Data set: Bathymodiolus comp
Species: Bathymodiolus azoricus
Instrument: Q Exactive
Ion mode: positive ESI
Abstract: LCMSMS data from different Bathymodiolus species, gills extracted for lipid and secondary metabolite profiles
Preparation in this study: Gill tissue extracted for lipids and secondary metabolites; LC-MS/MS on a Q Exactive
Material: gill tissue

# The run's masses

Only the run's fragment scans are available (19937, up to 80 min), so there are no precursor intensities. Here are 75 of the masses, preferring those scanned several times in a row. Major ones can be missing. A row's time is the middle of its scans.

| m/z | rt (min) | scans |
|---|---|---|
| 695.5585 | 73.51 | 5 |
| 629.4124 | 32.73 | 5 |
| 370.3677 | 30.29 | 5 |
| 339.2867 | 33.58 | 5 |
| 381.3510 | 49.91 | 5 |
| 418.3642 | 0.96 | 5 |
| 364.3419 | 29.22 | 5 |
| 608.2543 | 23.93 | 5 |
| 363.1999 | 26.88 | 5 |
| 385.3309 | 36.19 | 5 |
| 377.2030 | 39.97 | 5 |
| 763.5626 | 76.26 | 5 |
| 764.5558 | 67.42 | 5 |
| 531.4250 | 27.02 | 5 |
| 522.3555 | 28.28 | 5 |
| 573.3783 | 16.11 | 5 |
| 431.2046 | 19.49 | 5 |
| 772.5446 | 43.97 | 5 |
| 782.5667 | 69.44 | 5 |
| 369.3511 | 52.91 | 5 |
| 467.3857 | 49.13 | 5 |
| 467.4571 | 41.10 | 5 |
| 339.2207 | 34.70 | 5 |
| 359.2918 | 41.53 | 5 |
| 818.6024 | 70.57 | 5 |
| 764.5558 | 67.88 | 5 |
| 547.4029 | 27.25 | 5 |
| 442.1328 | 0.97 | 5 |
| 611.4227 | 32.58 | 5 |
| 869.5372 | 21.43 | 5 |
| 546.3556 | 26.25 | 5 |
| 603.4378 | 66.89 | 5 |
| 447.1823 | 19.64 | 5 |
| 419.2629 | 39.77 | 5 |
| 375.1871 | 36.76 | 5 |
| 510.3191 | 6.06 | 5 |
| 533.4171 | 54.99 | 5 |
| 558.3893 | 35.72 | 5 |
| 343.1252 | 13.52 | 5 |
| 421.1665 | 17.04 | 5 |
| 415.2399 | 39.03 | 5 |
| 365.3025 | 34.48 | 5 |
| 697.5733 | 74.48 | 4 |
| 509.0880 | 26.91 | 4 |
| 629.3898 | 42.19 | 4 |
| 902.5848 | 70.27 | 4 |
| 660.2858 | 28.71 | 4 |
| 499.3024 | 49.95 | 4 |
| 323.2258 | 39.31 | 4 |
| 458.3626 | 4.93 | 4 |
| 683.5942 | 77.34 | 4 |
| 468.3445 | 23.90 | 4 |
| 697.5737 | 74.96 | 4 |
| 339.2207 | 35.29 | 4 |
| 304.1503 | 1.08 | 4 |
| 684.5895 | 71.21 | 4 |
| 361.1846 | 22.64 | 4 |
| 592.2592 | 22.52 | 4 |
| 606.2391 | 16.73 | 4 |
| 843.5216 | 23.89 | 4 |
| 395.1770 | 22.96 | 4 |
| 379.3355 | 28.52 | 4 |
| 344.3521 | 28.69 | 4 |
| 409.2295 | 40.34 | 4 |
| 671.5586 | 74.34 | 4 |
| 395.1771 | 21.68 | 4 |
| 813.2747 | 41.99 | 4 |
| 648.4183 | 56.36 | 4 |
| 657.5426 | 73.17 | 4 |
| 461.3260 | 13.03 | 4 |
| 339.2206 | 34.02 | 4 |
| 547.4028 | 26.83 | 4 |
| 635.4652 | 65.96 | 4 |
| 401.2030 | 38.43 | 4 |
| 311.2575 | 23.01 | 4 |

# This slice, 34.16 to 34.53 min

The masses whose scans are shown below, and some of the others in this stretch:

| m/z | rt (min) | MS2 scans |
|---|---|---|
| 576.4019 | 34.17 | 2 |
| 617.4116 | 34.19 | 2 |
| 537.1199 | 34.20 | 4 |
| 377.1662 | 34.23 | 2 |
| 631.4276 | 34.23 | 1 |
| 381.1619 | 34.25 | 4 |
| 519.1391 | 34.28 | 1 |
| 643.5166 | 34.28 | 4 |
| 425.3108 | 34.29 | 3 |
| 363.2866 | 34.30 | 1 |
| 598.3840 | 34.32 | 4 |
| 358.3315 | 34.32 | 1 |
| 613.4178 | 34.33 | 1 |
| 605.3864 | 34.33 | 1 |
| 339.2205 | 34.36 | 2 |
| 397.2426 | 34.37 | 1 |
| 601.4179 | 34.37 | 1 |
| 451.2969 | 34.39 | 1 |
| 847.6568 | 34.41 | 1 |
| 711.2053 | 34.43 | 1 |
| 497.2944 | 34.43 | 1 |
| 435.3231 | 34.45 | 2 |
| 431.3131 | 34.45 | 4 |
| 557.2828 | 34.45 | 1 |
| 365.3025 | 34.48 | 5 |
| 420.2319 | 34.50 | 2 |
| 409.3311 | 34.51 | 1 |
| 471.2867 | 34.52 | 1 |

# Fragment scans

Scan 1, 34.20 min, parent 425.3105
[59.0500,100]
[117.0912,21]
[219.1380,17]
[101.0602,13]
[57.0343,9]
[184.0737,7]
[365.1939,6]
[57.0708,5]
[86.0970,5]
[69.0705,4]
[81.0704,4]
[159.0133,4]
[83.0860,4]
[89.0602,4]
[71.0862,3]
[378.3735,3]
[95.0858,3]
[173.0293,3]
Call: [M+H]+ of C21H44O8; best candidate, uncertain: PPG (7), CC(O)COC(C)COC(C)COC(C)COC(C)COC(C)COC(C)CO.
Chance of each structure for C21H44O8 [M+H]+: PPG (7), CC(O)COC(C)COC(C)COC(C)COC(C)COC(C)COC(C)CO, p=68%; something else, p=32%
Peak assignments: 57.0343 C3H5O+; 57.0708 C4H9+; 59.0500 C3H7O+; 69.0705 C5H9+; 81.0704 C6H9+; 101.0602 C5H9O2+; 117.0912 C6H13O2+; 219.1380 C14H19O2+

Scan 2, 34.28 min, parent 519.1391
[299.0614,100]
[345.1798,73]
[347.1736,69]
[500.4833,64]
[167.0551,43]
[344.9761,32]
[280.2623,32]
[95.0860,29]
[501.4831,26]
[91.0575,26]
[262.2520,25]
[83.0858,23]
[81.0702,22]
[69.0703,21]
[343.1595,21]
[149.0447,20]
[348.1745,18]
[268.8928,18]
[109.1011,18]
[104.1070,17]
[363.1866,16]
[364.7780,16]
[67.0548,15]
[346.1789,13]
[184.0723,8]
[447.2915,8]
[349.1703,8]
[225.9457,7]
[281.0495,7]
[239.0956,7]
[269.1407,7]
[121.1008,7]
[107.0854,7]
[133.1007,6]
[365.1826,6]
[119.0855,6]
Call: By mass alone: 119.0855 C9H11+, 109.1011 C8H13+, 107.0854 C8H11+, 104.1070 C5H14NO+, 95.0860 C7H11+, 83.0858 C6H11+, 81.0702 C6H9+, 69.0703 C5H9+, 67.0548 C5H7+. Commonly read as 104.1070 (choline), though other structures fit.

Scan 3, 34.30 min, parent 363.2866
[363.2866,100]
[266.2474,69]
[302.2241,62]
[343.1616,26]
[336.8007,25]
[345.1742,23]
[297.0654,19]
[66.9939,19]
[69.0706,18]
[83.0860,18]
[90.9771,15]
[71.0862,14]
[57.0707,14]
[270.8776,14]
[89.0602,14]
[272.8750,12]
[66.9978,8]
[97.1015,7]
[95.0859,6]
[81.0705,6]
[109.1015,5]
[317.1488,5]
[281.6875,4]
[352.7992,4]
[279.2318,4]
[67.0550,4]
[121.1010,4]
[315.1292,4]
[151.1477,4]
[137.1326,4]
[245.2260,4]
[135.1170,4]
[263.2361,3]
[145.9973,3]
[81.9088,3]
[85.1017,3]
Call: Ion formula C21H40NaO3+; adduct and structure open. This ion alone may not settle the call.

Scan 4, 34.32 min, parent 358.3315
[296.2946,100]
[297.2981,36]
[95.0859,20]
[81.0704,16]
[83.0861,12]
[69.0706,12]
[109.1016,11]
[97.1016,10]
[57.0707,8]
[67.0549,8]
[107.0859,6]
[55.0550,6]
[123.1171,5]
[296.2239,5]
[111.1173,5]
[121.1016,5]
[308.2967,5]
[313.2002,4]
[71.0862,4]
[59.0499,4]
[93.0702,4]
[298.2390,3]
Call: Ion formula C21H44NO3+; adduct and structure open.
Peak assignments: 55.0550 C4H7+; 57.0707 C4H9+; 59.0499 C3H7O+; 67.0549 C5H7+; 69.0706 C5H9+; 71.0862 C5H11+; 81.0704 C6H9+; 83.0861 C6H11+; 95.0859 C7H11+; 97.1016 C7H13+; 107.0859 C8H11+; 109.1016 C8H13+; 111.1173 C8H15+; 121.1016 C9H13+; 123.1171 C9H15+; 296.2946 C19H38NO+ (C2H6O2 lost); 308.2967 C20H38NO+

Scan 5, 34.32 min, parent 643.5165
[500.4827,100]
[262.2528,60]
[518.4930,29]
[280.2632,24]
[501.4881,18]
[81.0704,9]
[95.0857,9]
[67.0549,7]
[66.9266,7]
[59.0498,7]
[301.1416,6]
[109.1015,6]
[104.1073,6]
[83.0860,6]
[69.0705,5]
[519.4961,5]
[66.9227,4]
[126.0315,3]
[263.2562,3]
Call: [M+H]+ of C36H71N2O5P; a weak lead is CCCCCCCCCC=CCCC=CC(O)C(COP(=O)(O)CCN)NC(=O)CCCCCCCCCCCCCCC or something close to it.
Chance of each structure for C36H71N2O5P [M+H]+: CCCCCCCCCC=CCCC=CC(O)C(COP(=O)(O)CCN)NC(=O)CCCCCCCCCCCCCCC, p=38%; something else, p=62%
Peak assignments: 59.0498 C3H7O+; 67.0549 C5H7+; 69.0705 C5H9+; 81.0704 C6H9+; 83.0860 C6H11+; 95.0857 C7H11+; 104.1073 C5H14NO+; 109.1015 C8H13+; 262.2528 C18H32N+; 500.4827 C34H62NO+; 518.4930 C34H64NO2+ (C2H8NO3P lost)

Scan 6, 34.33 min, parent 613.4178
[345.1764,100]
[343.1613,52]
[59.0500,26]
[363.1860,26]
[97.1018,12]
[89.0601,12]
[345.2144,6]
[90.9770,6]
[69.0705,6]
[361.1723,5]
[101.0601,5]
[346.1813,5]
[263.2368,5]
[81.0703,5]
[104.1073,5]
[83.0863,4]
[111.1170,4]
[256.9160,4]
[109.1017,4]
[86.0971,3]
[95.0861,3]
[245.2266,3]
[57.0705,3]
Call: By mass alone: 97.1018 C7H13+, 89.0601 C4H9O2+, 69.0705 C5H9+.

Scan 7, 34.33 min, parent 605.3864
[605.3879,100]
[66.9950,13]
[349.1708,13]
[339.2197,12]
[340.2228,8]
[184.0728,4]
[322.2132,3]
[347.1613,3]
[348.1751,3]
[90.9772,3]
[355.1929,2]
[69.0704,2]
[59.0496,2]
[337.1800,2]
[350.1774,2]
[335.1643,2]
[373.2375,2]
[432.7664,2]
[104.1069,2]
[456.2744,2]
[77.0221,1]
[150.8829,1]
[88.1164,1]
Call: By mass alone: 104.1069 C5H14NO+, 69.0704 C5H9+, 59.0496 C3H7O+.

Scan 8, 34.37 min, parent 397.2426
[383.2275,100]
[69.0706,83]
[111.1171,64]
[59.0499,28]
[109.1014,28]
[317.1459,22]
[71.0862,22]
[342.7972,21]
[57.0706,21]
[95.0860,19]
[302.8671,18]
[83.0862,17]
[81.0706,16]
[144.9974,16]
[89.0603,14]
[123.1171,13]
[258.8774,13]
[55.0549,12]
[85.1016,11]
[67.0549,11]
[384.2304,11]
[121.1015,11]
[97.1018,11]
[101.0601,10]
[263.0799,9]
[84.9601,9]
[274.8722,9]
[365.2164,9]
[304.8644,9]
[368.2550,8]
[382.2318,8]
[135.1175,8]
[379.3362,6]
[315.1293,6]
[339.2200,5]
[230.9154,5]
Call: Tentative formulas, best first: C18H37O9+ 0.64. Top candidate: [M+H]+ of C18H36O9. If C18H37O9+: assigned product ions: 383.2275 C17H35O9+, 135.1175 C10H15+, 123.1171 C9H15+, 121.1015 C9H13+, 111.1171 C8H15+, 109.1014 C8H13+, 101.0601 C5H9O2+, 97.1018 C7H13+, 95.0860 C7H11+, 89.0603 C4H9O2+, 85.1016 C6H13+, 83.0862 C6H11+, 81.0706 C6H9+, 71.0862 C5H11+, 69.0706 C5H9+, 67.0549 C5H7+, 59.0499 C3H7O+, 57.0706 C4H9+, 55.0549 C4H7+.

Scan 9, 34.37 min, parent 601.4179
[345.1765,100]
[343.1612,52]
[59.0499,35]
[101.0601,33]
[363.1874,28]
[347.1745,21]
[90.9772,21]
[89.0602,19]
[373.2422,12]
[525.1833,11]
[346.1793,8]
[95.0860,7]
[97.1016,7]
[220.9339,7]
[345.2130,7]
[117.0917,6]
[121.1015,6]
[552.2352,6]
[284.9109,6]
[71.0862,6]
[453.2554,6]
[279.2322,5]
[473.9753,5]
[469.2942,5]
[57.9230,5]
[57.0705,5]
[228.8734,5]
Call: By mass alone: 121.1015 C9H13+, 117.0917 C6H13O2+, 101.0601 C5H9O2+, 97.1016 C7H13+, 95.0860 C7H11+, 89.0602 C4H9O2+, 71.0862 C5H11+, 59.0499 C3H7O+. Commonly read as 89.0602 (polyethylene glycol unit), though other structures fit.

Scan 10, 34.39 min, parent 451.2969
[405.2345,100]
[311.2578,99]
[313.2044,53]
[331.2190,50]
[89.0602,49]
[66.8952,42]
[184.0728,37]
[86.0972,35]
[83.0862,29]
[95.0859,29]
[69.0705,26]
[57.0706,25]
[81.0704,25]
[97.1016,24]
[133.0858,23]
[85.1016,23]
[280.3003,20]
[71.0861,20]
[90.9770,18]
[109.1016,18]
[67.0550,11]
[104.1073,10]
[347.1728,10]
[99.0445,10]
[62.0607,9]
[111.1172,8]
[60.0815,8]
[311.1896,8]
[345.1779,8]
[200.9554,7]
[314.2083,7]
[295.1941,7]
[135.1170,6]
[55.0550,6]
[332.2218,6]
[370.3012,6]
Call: By mass alone: 135.1170 C10H15+, 111.1172 C8H15+, 109.1016 C8H13+, 104.1073 C5H14NO+, 99.0445 C5H7O2+, 97.1016 C7H13+, 95.0859 C7H11+, 89.0602 C4H9O2+, 86.0972 C5H12N+, 85.1016 C6H13+, 83.0862 C6H11+, 81.0704 C6H9+, 71.0861 C5H11+, 69.0705 C5H9+, 67.0550 C5H7+, 62.0607 C2H8NO+, 60.0815 C3H10N+, 57.0706 C4H9+, 55.0550 C4H7+. Commonly read as 89.0602 (polyethylene glycol unit), though other structures fit.

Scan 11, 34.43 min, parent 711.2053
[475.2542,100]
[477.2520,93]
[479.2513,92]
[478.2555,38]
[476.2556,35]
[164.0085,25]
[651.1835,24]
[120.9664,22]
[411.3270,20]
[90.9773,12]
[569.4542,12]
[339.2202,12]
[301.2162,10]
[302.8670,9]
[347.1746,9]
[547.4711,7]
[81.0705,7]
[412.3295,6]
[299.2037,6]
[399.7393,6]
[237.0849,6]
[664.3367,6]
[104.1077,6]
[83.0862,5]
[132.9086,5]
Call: By mass alone: 104.1077 C5H14NO+, 81.0705 C6H9+.

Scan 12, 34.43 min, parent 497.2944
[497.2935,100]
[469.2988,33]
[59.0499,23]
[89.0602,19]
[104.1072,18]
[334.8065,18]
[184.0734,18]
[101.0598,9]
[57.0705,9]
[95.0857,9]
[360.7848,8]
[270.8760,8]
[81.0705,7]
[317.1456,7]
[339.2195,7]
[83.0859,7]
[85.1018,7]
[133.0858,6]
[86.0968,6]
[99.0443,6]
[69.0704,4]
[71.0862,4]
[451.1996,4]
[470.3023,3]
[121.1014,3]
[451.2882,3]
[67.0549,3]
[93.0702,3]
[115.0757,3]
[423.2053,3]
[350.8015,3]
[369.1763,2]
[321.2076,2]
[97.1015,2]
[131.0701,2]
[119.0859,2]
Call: By mass alone: 121.1014 C9H13+, 119.0859 C9H11+, 115.0757 C6H11O2+, 104.1072 C5H14NO+, 101.0598 C5H9O2+, 99.0443 C5H7O2+, 97.1015 C7H13+, 95.0857 C7H11+, 93.0702 C7H9+, 89.0602 C4H9O2+, 86.0968 C5H12N+, 85.1018 C6H13+, 83.0859 C6H11+, 81.0705 C6H9+, 71.0862 C5H11+, 69.0704 C5H9+, 67.0549 C5H7+, 59.0499 C3H7O+, 57.0705 C4H9+. Commonly read as 104.1072 (choline), 89.0602 (polyethylene glycol unit), though other structures fit.

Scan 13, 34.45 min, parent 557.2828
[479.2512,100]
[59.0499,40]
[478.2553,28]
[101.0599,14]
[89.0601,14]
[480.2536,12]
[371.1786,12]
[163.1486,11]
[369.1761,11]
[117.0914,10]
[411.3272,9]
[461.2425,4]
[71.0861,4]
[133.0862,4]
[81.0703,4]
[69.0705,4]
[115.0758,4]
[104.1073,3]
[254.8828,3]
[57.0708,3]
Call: Tentative formulas, best first: C28H42N2NaO8+ 0.19. By mass alone: 163.1486 C12H19+, 117.0914 C6H13O2+, 101.0599 C5H9O2+, 89.0601 C4H9O2+, 59.0499 C3H7O+.

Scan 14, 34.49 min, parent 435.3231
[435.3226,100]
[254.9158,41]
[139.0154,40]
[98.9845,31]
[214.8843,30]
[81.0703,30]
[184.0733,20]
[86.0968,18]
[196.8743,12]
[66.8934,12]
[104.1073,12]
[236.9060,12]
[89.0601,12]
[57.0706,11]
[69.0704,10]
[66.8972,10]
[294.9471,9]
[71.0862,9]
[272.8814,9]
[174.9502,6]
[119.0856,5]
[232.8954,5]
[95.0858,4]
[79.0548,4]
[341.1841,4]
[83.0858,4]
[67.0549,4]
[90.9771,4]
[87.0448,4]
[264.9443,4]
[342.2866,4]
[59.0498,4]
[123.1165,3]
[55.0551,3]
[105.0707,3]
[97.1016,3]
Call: By mass alone: 119.0856 C9H11+, 105.0707 C8H9+, 104.1073 C5H14NO+, 97.1016 C7H13+, 95.0858 C7H11+, 89.0601 C4H9O2+, 87.0448 C4H7O2+, 86.0968 C5H12N+, 83.0858 C6H11+, 81.0703 C6H9+, 79.0548 C6H7+, 71.0862 C5H11+, 69.0704 C5H9+, 67.0549 C5H7+, 59.0498 C3H7O+, 57.0706 C4H9+. Commonly read as 104.1073 (choline), 89.0601 (polyethylene glycol unit), though other structures fit.

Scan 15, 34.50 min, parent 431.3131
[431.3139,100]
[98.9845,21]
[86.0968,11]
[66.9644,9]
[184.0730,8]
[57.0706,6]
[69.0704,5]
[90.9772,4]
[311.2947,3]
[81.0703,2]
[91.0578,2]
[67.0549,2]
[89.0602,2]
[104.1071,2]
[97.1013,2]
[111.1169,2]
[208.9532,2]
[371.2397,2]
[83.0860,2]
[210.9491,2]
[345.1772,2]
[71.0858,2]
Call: By mass alone: 111.1169 C8H15+, 104.1071 C5H14NO+, 97.1013 C7H13+, 89.0602 C4H9O2+, 86.0968 C5H12N+, 83.0860 C6H11+, 81.0703 C6H9+, 71.0858 C5H11+, 69.0704 C5H9+, 67.0549 C5H7+, 57.0706 C4H9+.

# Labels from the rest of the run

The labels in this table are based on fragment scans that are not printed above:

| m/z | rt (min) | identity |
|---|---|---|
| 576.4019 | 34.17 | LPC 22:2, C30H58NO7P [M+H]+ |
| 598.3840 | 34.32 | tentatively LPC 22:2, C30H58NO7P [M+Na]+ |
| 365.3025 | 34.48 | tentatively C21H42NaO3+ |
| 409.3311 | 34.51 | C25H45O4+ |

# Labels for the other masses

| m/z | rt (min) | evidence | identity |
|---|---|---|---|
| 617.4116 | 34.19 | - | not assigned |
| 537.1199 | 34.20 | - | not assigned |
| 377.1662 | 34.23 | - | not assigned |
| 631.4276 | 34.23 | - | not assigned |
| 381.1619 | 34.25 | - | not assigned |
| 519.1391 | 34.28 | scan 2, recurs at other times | not assigned (perhaps background, or a peak's tail) |
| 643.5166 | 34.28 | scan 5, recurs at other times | tentatively CCCCCCCCCC=CCCC=CC(O)C(COP(=O)(O)CCN)NC(=O)CCCCCCCCCCCCCCC or an isomer, C36H71N2O5P [M+H]+ (perhaps background, or a peak's tail) |
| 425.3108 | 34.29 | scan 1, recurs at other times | tentatively PPG (7), C21H44O8 [M+H]+, usually a lab contaminant (perhaps background, or a peak's tail) |
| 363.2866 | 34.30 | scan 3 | probably C21H40NaO3+ |
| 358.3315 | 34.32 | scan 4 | C21H44NO3+ |
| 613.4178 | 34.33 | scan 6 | not assigned |
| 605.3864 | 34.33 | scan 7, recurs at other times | not assigned (perhaps background, or a peak's tail) |
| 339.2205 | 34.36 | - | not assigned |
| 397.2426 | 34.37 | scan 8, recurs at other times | not assigned (perhaps background, or a peak's tail) |
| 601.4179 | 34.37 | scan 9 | not assigned |
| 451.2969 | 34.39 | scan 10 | not assigned |
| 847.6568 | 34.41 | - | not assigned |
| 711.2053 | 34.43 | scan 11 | not assigned |
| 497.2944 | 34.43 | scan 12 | not assigned |
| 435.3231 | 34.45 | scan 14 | not assigned |
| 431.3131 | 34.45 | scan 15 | not assigned |
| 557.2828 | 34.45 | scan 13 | not assigned |
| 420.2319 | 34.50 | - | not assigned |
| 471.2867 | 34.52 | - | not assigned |